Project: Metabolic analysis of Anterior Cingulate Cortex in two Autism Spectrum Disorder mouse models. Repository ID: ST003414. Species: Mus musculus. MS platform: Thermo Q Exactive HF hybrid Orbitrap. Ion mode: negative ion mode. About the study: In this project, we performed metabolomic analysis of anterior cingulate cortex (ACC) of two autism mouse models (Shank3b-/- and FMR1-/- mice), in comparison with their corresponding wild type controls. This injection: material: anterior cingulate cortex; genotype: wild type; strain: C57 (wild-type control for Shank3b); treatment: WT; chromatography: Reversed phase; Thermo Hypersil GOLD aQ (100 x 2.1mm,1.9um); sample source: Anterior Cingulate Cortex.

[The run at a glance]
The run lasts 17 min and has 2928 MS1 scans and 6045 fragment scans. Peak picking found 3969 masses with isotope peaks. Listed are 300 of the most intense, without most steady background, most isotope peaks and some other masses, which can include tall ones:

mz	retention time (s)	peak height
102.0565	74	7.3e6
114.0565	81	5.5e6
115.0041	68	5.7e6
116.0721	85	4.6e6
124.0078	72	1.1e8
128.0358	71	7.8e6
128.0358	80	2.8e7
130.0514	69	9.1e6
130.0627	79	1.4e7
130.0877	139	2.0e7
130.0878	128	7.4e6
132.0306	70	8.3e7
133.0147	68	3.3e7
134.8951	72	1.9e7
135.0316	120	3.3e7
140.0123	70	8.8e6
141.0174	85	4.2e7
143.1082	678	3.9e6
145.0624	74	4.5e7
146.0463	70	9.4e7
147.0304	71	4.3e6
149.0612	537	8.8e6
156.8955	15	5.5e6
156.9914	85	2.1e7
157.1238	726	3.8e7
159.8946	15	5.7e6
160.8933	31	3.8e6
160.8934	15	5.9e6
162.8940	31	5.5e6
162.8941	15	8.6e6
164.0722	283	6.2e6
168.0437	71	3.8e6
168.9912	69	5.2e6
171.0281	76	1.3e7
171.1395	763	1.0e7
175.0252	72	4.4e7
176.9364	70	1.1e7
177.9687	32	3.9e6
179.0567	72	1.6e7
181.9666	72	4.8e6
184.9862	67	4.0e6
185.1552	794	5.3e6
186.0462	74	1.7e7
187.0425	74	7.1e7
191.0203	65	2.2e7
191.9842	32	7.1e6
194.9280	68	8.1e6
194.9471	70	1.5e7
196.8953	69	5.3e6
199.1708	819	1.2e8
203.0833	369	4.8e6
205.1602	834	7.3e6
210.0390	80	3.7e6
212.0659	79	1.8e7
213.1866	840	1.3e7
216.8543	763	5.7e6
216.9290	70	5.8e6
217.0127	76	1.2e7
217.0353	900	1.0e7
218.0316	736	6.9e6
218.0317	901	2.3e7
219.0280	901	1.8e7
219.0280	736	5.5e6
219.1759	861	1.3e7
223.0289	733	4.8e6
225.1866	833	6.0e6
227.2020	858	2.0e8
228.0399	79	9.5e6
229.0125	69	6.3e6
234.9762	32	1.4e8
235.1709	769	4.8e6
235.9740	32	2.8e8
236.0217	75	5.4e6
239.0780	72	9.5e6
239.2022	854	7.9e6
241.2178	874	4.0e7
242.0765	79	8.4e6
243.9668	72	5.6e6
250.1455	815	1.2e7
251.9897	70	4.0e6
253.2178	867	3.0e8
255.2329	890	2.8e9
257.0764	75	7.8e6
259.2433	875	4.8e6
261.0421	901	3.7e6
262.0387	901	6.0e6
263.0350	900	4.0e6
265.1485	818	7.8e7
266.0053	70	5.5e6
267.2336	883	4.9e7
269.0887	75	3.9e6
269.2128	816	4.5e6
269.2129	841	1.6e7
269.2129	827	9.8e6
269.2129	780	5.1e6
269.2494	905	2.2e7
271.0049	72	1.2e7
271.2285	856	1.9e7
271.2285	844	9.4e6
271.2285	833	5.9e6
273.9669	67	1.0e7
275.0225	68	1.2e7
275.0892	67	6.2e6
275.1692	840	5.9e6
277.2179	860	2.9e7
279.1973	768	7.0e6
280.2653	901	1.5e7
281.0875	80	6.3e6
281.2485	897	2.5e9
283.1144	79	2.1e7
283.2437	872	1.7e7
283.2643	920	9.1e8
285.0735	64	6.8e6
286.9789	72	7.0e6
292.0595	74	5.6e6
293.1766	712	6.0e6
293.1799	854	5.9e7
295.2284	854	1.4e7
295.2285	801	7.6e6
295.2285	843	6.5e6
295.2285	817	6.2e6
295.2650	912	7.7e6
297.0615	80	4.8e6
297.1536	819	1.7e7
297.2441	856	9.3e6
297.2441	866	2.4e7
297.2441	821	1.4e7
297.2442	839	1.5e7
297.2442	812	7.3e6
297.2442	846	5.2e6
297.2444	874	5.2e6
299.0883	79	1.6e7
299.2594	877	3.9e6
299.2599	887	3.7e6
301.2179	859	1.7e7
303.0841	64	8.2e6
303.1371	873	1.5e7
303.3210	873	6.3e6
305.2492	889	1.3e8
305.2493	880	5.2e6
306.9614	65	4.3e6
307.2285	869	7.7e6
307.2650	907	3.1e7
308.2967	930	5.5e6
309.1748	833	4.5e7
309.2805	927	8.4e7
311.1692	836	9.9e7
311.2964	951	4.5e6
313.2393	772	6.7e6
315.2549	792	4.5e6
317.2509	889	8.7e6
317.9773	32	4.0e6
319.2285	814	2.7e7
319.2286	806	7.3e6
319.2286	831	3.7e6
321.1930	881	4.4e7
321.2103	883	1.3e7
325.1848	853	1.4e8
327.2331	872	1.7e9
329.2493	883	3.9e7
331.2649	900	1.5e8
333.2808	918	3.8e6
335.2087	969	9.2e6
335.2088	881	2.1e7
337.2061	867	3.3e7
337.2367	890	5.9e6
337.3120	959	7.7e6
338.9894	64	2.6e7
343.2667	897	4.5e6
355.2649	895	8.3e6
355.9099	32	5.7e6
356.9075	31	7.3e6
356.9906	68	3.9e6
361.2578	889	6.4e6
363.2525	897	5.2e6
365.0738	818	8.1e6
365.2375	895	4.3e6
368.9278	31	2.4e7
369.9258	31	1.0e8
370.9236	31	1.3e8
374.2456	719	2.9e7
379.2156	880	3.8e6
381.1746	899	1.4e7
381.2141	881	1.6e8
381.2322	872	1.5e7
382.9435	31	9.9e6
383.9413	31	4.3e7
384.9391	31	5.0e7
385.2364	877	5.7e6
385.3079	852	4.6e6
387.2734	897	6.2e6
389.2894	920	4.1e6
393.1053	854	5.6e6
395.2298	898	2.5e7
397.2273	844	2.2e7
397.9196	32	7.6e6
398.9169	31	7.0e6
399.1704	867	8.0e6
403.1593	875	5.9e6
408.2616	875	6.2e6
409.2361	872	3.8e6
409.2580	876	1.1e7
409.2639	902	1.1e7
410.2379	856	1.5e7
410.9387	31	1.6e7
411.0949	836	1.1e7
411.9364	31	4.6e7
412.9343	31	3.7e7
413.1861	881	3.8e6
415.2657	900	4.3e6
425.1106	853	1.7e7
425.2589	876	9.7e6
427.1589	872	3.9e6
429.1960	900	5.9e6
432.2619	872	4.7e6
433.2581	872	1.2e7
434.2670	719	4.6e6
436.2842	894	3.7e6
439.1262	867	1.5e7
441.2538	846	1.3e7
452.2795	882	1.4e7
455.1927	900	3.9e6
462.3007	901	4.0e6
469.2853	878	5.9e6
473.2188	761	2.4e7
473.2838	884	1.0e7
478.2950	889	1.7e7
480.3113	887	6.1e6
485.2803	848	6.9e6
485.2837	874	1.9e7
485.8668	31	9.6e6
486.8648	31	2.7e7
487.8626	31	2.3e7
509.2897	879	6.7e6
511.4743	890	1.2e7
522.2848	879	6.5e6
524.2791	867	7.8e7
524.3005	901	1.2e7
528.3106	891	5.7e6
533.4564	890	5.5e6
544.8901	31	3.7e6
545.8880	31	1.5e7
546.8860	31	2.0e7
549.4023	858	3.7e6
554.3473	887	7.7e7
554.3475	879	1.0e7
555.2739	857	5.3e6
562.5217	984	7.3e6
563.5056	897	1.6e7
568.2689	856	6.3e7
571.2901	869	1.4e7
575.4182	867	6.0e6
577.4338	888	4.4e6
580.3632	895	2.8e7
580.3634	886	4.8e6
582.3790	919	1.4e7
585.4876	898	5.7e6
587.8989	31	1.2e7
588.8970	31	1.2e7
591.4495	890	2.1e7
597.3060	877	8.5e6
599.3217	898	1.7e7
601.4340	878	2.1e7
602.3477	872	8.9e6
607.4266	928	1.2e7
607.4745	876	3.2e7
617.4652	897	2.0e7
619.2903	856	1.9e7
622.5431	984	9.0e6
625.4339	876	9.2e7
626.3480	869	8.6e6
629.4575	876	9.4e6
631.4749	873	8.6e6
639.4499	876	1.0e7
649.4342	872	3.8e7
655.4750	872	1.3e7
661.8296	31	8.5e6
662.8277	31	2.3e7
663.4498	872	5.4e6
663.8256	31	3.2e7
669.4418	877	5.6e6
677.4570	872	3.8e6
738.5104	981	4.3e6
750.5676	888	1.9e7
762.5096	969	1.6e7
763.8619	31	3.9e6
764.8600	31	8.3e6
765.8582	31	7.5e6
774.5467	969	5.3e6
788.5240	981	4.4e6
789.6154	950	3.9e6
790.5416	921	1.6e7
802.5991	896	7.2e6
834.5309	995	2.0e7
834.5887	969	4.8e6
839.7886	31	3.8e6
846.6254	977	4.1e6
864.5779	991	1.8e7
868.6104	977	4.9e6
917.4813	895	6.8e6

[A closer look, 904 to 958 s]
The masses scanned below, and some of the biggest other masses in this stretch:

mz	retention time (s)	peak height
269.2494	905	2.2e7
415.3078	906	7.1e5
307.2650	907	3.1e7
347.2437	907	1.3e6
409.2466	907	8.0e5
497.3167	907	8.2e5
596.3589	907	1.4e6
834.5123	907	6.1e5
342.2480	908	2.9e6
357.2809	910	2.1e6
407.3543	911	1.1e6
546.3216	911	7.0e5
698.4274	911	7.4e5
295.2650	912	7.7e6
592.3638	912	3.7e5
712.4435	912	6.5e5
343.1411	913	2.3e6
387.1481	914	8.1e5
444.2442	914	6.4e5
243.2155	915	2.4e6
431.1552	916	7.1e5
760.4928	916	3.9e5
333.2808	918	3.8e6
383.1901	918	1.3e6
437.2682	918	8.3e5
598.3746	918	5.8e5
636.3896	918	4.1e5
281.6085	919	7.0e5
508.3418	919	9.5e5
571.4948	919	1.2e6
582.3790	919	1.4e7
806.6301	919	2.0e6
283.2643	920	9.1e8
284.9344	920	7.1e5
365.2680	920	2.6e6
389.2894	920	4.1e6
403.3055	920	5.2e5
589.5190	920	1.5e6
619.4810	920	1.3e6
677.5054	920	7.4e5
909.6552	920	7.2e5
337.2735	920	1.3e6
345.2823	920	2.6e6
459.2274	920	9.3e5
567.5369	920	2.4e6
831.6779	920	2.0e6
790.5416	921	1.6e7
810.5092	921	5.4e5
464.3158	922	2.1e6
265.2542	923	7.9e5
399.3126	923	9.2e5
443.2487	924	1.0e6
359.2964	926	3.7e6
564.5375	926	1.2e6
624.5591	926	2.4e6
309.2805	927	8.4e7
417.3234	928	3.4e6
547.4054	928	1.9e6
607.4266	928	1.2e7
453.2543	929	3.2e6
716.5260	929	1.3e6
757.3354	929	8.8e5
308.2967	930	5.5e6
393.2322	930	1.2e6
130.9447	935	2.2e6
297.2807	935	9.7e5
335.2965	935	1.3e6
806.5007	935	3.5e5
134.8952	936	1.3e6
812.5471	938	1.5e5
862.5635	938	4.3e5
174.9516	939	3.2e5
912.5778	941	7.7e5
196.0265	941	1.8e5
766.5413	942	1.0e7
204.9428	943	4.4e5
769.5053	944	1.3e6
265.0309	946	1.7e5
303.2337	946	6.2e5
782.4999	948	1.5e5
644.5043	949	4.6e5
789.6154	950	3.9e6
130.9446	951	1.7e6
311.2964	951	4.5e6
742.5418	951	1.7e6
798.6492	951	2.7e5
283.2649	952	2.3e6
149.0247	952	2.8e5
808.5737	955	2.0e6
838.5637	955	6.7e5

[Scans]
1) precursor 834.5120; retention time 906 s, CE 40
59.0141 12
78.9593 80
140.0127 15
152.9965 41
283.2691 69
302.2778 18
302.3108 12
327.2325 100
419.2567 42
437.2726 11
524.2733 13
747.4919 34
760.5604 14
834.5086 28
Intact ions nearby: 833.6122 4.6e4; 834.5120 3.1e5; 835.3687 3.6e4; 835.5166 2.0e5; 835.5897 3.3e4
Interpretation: The fragments point to phosphatidylethanolamine: PE 22:6_22:6, C49H74NO8P, [M-H]-. Chain lengths come from the fragments; sn-positions and double-bond positions are open.
Assigned peaks: 59.0141 = C2H3O2-; 78.9593 = O3P-; 140.0127 = C2H7NO4P-; 152.9965 = C3H6O5P-; 327.2325 = C15H36O5P-; 834.5086 = C49H73NO8P- precursor

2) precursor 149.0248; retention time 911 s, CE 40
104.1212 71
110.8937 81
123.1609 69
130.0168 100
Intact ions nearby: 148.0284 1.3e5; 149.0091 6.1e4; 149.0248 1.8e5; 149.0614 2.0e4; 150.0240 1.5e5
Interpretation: Ion formula C8H5O3-; adduct and structure open. Some main peaks are unassigned, so the spectrum may be mixed.

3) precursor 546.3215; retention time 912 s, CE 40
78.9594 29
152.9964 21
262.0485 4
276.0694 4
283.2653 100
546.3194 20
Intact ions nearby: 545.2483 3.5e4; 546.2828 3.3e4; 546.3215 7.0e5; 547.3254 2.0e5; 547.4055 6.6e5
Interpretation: Tentative composition C27H49NO8P-. Estimated probability 0.51. Likely class: Glycerophospholipids.
Assigned peaks: 78.9594 = O3P-; 152.9964 = C3H6O5P-; 262.0485 = C9H13NO6P-; 283.2653 = C18H35O2-; 546.3194 = C27H49NO8P- precursor

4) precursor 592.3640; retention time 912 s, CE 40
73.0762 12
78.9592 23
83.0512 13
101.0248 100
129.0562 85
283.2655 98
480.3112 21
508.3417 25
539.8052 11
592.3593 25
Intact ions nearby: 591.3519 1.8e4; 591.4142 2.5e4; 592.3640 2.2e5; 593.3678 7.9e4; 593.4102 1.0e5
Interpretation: Ion formula C29H55NO9P-; adduct and structure open. Estimated probability 1.00. Likely class: Glycerophospholipids.
Assigned peaks: 78.9592 = O3P-; 83.0512 = C5H7O-; 101.0248 = C4H5O3-; 129.0562 = C6H9O3-; 283.2655 = C18H35O2-; 480.3112 = C23H47NO7P-; 508.3417 = C25H51NO7P- loss of C4H4O2; 592.3593 = C29H55NO9P- precursor

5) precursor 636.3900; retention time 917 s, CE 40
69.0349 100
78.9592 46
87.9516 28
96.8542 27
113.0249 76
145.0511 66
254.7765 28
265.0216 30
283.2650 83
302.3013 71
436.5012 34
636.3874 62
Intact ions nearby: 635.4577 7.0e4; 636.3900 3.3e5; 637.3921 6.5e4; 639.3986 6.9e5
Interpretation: Likely formula C31H60NO10P ([M-H]-, ion C31H59NO10P-). Estimated probability 0.91. Likely class: Glycerophospholipids.
Assigned peaks: 69.0349 = C4H5O-; 78.9592 = O3P-; 113.0249 = C5H5O3-; 145.0511 = C6H9O4-; 283.2650 = C18H35O2-; 636.3874 = C31H59NO10P- precursor

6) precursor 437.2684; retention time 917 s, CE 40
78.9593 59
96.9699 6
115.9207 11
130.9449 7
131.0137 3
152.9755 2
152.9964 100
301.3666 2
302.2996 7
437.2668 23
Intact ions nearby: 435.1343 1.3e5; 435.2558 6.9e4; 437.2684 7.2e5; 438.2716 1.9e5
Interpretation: Ion formula C21H42O7P-; adduct and structure open. Estimated probability 0.99. Likely class: Glycerophospholipids. May be an in-source fragment.
Assigned peaks: 78.9593 = O3P-; 96.9699 = H2O4P-; 152.9964 = C3H6O5P-; 437.2668 = C21H42O7P- precursor

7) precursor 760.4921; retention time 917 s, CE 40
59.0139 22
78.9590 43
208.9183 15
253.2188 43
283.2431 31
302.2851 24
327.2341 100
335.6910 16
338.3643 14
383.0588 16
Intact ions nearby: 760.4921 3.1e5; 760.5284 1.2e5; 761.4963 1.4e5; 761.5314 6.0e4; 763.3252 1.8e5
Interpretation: Likely formula C43H72NO8P ([M-H]-, ion C43H71NO8P-). Estimated probability 0.95.
Assigned peaks: 59.0139 = C2H3O2-; 78.9590 = O3P-; 253.2188 = C16H29O2-; 283.2431 = C21H31-; 327.2341 = C22H31O2-

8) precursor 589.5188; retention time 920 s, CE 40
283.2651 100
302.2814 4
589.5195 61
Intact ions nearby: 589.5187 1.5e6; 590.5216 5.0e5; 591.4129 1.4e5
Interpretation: Ion formula C36H70NaO4-; adduct and structure open. This ion alone may not settle the call. Estimated probability 0.91.
Assigned peaks: 283.2651 = C18H35O2-; 589.5195 = C36H70NaO4- precursor

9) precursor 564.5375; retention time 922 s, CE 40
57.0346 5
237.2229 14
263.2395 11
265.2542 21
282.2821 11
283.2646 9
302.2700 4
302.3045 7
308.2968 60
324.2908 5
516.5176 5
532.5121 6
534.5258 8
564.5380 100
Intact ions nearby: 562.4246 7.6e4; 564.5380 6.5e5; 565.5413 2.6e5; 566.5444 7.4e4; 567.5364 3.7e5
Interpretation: Lipid Cer 36:1;O2 (C36H71NO3, [M-H]-), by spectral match.
Assigned peaks: 237.2229 = C16H29O-; 263.2395 = C18H31O-; 265.2542 = C18H33O-; 283.2646 = C18H35O2-; 308.2968 = C20H38NO-; 324.2908 = C20H38NO2-; 532.5121 = C35H66NO2- loss of CH4O; 534.5258 = C35H68NO2- loss of CH2O; 564.5380 = C36H70NO3- precursor

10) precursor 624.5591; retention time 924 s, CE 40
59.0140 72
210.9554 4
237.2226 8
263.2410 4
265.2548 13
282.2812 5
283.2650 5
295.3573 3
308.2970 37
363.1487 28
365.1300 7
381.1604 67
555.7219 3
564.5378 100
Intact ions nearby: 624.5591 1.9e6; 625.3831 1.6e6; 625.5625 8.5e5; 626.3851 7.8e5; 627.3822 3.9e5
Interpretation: Comes out with scan 9, and together they fit one molecule, C36H71NO3, as [M-H]- there and [M+CH3COO]- here. So this ion is probably C38H74NO5-.
Assigned peaks: 59.0140 = C2H3O2-; 237.2226 = C16H29O-; 265.2548 = C18H33O-; 282.2812 = C18H36NO-; 283.2650 = C18H35O2-; 308.2970 = C20H38NO-; 564.5378 = C36H70NO3- loss of C2H4O2

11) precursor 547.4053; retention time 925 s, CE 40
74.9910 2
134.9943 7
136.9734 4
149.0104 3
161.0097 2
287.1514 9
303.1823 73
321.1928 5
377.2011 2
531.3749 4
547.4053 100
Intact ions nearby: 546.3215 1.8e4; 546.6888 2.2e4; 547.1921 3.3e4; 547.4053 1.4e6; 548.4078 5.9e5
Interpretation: Precursor ion composition C30H59O6S-; no structure assigned.
Assigned peaks: 134.9943 = C3H3O6-; 287.1514 = C14H23O6-; 303.1823 = C15H27O6-; 531.3749 = C29H55O6S- loss of CH4; 547.4053 = C30H59O6S- precursor

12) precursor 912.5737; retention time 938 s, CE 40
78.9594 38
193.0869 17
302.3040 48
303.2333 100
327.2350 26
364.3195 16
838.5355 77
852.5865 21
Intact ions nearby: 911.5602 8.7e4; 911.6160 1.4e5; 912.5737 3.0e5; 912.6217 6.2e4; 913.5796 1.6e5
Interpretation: Probably PC 42:10, C50H80NO8P, as [M+CH3COO]-. Estimated probability 0.79.
Assigned peaks: 78.9594 = O3P-; 193.0869 = C11H13O3-; 303.2333 = C20H31O2-; 327.2350 = C22H31O2-

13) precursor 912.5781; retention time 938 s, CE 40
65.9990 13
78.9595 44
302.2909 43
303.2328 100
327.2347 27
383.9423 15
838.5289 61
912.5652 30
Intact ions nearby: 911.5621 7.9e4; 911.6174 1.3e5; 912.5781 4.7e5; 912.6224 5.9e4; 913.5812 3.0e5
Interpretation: Tentative composition C52H83NO10P-. A better scan would help confirm this.

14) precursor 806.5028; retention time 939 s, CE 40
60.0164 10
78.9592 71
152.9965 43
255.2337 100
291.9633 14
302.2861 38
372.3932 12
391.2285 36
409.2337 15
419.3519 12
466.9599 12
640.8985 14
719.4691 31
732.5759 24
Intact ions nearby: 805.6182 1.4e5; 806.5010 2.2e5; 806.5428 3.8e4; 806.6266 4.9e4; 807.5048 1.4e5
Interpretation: Likely formula C44H74NO10P ([M-H]-, ion C44H73NO10P-). Estimated probability 0.96.
Assigned peaks: 78.9592 = O3P-; 152.9965 = C3H6O5P-; 255.2337 = C16H31O2-; 291.9633 = C8H5O10P-•; 302.2861 = C21H36N-; 391.2285 = C26H31O3-; 719.4691 = C41H68O8P- loss of C3H5NO2

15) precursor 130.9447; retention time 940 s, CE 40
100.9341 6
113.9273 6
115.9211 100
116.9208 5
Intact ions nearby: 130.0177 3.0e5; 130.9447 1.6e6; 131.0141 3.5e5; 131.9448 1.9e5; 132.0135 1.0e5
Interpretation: Reads as inorganic or metal-containing ion. Estimated probability 0.80.

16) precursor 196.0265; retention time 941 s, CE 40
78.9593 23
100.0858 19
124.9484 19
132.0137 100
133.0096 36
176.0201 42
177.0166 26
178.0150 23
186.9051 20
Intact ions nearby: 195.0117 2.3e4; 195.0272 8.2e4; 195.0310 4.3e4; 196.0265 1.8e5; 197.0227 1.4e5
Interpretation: Precursor loses H2O to 178.0150, HF to 176.0201. Formula: undetermined. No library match.

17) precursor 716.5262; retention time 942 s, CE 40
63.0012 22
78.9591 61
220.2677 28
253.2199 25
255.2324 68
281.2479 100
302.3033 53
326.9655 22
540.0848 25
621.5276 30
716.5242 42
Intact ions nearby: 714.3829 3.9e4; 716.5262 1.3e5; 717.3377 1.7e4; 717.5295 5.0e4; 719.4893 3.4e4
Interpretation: Ion formula C39H75NO8P-; adduct and structure open. A better scan would help confirm this.

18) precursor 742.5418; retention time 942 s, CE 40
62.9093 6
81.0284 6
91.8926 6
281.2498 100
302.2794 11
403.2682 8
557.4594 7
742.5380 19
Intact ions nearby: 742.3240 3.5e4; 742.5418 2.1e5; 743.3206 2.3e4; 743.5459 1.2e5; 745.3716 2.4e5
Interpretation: Likely formula C41H78NO8P ([M-H]-, ion C41H77NO8P-). Estimated probability 0.95.
Assigned peaks: 281.2498 = C18H33O2-; 557.4594 = C36H61O4-; 742.5380 = C41H77NO8P- precursor

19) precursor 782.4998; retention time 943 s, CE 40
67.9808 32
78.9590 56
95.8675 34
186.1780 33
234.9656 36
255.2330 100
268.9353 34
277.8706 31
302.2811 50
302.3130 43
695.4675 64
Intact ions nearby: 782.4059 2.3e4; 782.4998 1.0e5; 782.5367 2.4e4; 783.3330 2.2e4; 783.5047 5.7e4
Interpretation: Tentative composition C42H73NO10P-.

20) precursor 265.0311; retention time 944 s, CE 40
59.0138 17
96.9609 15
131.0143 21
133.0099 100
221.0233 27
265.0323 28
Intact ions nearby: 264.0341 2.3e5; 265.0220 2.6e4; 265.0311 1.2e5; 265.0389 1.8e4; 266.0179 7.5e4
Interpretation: Ranked ion formulas (unconfirmed): C10H7FN4O2P-, score 0.21. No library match. The spectrum may be mixed.

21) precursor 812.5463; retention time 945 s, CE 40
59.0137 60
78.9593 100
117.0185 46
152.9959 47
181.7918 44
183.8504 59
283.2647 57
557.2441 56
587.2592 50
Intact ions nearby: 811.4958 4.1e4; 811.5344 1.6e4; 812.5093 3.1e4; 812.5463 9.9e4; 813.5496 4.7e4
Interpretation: Tentative composition C44H79NO10P-. Estimated probability 0.84.
Assigned peaks: 59.0137 = C2H3O2-; 78.9593 = O3P-; 152.9959 = C3H6O5P-; 283.2647 = C18H35O2-

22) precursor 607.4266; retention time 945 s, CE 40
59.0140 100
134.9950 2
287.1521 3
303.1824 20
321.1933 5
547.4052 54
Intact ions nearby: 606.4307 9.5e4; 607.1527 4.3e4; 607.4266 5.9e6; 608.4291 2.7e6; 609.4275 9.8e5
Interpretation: Precursor loses C2H4O2 to 547.4052. Formula: undetermined. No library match.

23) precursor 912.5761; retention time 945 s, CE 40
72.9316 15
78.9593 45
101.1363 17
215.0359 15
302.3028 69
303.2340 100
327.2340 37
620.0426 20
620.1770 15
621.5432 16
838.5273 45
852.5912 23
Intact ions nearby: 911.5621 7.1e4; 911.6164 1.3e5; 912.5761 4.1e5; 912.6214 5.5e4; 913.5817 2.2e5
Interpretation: Probably PC 42:10, C50H80NO8P, as [M+CH3COO]-. Estimated probability 0.77.
Assigned peaks: 78.9593 = O3P-; 215.0359 = C12H7O4-; 303.2340 = C20H31O2-; 327.2340 = C22H31O2-; 621.5432 = C46H69-

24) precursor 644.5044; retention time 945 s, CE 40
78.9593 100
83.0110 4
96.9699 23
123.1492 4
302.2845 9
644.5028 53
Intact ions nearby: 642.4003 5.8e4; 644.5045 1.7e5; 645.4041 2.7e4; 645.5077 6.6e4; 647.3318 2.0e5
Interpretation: Lipid CerP 36:1;O2 (C36H72NO6P, [M-H]-); chains and positions are not fixed. Estimated probability 0.93.
Assigned peaks: 78.9593 = O3P-; 96.9699 = H2O4P-; 644.5028 = C36H71NO6P- precursor

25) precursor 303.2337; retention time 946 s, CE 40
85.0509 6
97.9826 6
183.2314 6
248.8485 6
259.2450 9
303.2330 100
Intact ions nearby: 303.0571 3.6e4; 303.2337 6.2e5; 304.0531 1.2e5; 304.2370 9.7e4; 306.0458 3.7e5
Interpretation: Tentative composition C20H31O2-. May be an in-source fragment.

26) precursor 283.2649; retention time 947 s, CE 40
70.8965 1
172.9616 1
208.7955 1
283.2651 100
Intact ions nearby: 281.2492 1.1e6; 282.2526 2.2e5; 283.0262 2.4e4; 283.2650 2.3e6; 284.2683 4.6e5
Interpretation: Ion formula C18H35O2-; adduct and structure open. May be an in-source fragment.

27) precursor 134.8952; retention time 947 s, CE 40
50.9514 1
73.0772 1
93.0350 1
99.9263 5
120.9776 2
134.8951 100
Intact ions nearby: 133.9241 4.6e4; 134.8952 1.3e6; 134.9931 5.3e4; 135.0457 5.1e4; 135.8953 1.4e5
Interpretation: Formula: undetermined. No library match.

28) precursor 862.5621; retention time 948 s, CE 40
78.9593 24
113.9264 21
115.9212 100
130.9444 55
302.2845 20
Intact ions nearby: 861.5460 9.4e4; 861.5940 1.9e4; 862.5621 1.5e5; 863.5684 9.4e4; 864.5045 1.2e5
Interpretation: Ion formula C48H81NO10P-; adduct and structure open. A better scan would help confirm this. Some main peaks are unassigned, so the spectrum may be mixed.

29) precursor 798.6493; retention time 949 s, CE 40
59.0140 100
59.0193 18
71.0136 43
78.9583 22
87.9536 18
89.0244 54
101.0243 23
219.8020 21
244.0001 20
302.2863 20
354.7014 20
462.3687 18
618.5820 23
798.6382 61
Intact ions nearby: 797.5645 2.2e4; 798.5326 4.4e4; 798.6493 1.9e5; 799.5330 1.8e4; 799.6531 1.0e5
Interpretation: Lipid HexCer 40:1;O3 (C46H89NO9, [M-H]-); chains and positions are not fixed. Estimated probability 0.90.
Assigned peaks: 59.0140 = C2H3O2-; 71.0136 = C3H3O2-; 89.0244 = C3H5O3-; 101.0243 = C4H5O3-; 302.2863 = C21H36N-

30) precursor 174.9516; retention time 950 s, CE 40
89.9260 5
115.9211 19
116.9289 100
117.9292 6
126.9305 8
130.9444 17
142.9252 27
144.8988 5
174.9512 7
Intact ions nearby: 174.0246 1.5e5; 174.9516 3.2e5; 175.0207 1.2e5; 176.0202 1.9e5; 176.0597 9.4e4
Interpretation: Reads as inorganic or metal-containing ion. Estimated probability 0.80.

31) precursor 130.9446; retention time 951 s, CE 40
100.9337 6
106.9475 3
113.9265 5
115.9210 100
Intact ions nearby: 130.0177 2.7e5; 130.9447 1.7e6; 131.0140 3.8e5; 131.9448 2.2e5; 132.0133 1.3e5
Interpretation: Reads as inorganic or metal-containing ion. Estimated probability 0.80.

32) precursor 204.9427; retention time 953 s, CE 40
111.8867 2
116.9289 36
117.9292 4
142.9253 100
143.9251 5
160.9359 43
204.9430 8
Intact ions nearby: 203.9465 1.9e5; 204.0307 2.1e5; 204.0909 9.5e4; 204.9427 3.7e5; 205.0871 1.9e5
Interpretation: Reads as inorganic or metal-containing ion. Estimated probability 0.80.

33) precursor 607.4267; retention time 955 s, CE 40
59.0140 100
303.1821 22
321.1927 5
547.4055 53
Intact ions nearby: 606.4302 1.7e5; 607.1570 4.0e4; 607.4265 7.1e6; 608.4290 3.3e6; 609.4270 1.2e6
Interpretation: Precursor loses C2H4O2 to 547.4055. Ranked ion formulas (unconfirmed): C32H63O8S-, score 0.88. Assuming C32H63O8S-: assigned product ions: 547.4055 C30H59O6S-, 321.1927 C15H29O7-, 303.1821 C15H27O6-, 59.0140 C2H3O2-. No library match.

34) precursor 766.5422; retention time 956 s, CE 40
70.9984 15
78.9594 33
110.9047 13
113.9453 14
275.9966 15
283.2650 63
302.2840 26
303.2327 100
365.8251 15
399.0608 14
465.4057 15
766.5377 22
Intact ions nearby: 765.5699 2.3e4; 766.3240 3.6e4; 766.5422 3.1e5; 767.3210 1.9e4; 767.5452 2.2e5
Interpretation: Ion formula C43H77NO8P-; adduct and structure open.

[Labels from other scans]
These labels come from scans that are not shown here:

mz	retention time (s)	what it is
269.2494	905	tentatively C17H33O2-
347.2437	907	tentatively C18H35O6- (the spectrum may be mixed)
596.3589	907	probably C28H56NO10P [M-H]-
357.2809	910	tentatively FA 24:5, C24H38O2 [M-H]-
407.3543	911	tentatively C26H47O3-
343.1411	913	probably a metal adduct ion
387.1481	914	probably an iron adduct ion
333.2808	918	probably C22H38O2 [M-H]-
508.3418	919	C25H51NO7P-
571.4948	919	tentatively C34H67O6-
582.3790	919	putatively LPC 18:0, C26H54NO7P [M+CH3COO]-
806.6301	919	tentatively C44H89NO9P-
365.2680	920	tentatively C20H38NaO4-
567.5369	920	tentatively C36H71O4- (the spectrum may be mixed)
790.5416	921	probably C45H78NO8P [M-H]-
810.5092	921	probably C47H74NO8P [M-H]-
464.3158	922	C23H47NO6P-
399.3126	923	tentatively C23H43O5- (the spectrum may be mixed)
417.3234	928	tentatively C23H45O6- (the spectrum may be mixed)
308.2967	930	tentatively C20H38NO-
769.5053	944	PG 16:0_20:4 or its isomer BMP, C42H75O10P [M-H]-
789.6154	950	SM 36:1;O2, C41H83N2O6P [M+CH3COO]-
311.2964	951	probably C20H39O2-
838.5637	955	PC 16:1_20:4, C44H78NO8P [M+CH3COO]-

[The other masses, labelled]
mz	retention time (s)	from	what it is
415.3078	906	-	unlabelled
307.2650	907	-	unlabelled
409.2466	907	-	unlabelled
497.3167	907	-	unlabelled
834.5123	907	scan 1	PE 22:6_22:6, C49H74NO8P [M-H]-
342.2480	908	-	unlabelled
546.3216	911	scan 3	tentatively C27H49NO8P-
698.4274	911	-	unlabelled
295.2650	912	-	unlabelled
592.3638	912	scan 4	C29H55NO9P-
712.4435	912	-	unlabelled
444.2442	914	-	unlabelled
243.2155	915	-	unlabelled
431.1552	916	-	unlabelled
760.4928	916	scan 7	probably C43H72NO8P [M-H]-
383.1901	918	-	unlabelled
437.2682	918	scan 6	C21H42O7P-
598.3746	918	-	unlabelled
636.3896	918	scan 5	probably C31H60NO10P [M-H]-
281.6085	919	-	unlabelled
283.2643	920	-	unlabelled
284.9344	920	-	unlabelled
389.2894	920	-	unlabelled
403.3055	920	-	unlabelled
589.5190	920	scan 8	probably C36H70NaO4-
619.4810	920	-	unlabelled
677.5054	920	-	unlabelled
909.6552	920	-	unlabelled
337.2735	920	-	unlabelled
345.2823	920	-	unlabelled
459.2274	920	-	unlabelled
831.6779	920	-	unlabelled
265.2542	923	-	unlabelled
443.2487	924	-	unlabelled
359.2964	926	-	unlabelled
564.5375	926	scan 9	putatively Cer 36:1;O2, C36H71NO3 [M-H]-
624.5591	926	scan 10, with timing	probably [M+CH3COO]- of the molecule that gives 564.5375 (putatively Cer 36:1;O2)
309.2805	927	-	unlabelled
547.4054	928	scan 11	C30H59O6S-
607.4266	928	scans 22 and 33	unlabelled
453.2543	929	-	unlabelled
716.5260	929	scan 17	probably C39H75NO8P-
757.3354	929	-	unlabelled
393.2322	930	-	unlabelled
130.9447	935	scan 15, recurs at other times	probably an inorganic or metal-containing ion (perhaps background, or a peak's tail)
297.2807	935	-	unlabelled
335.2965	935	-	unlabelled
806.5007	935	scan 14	probably C44H74NO10P [M-H]-
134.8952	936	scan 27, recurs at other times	unlabelled (perhaps background, or a peak's tail)
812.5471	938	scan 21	tentatively C44H79NO10P-
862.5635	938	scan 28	probably C48H81NO10P- (the spectrum may be mixed)
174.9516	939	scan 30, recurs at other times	probably an inorganic or metal-containing ion (perhaps background, or a peak's tail)
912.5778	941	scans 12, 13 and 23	likely PC 42:10, C50H80NO8P [M+CH3COO]-
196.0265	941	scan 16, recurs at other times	unlabelled (perhaps background, or a peak's tail)
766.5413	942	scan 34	probably C43H77NO8P-
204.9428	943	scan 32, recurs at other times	probably an inorganic or metal-containing ion (perhaps background, or a peak's tail)
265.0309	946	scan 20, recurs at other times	unlabelled (perhaps background, or a peak's tail)
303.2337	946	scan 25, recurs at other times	tentatively C20H31O2- (perhaps background, or a peak's tail)
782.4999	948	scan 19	tentatively C42H73NO10P-
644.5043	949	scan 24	CerP 36:1;O2, C36H72NO6P [M-H]-
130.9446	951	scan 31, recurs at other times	probably an inorganic or metal-containing ion (perhaps background, or a peak's tail)
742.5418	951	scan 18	probably C41H78NO8P [M-H]-
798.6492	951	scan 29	HexCer 40:1;O3, C46H89NO9 [M-H]-
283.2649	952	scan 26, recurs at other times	probably C18H35O2- (perhaps background, or a peak's tail)
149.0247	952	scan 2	probably C8H5O3- (the spectrum may be mixed)
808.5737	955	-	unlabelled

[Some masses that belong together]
- At 926 s, 2 masses probably come from one molecule, putatively Cer 36:1;O2 (C36H71NO3): 564.5375 [M-H]- and 624.5591 [M+CH3COO]-.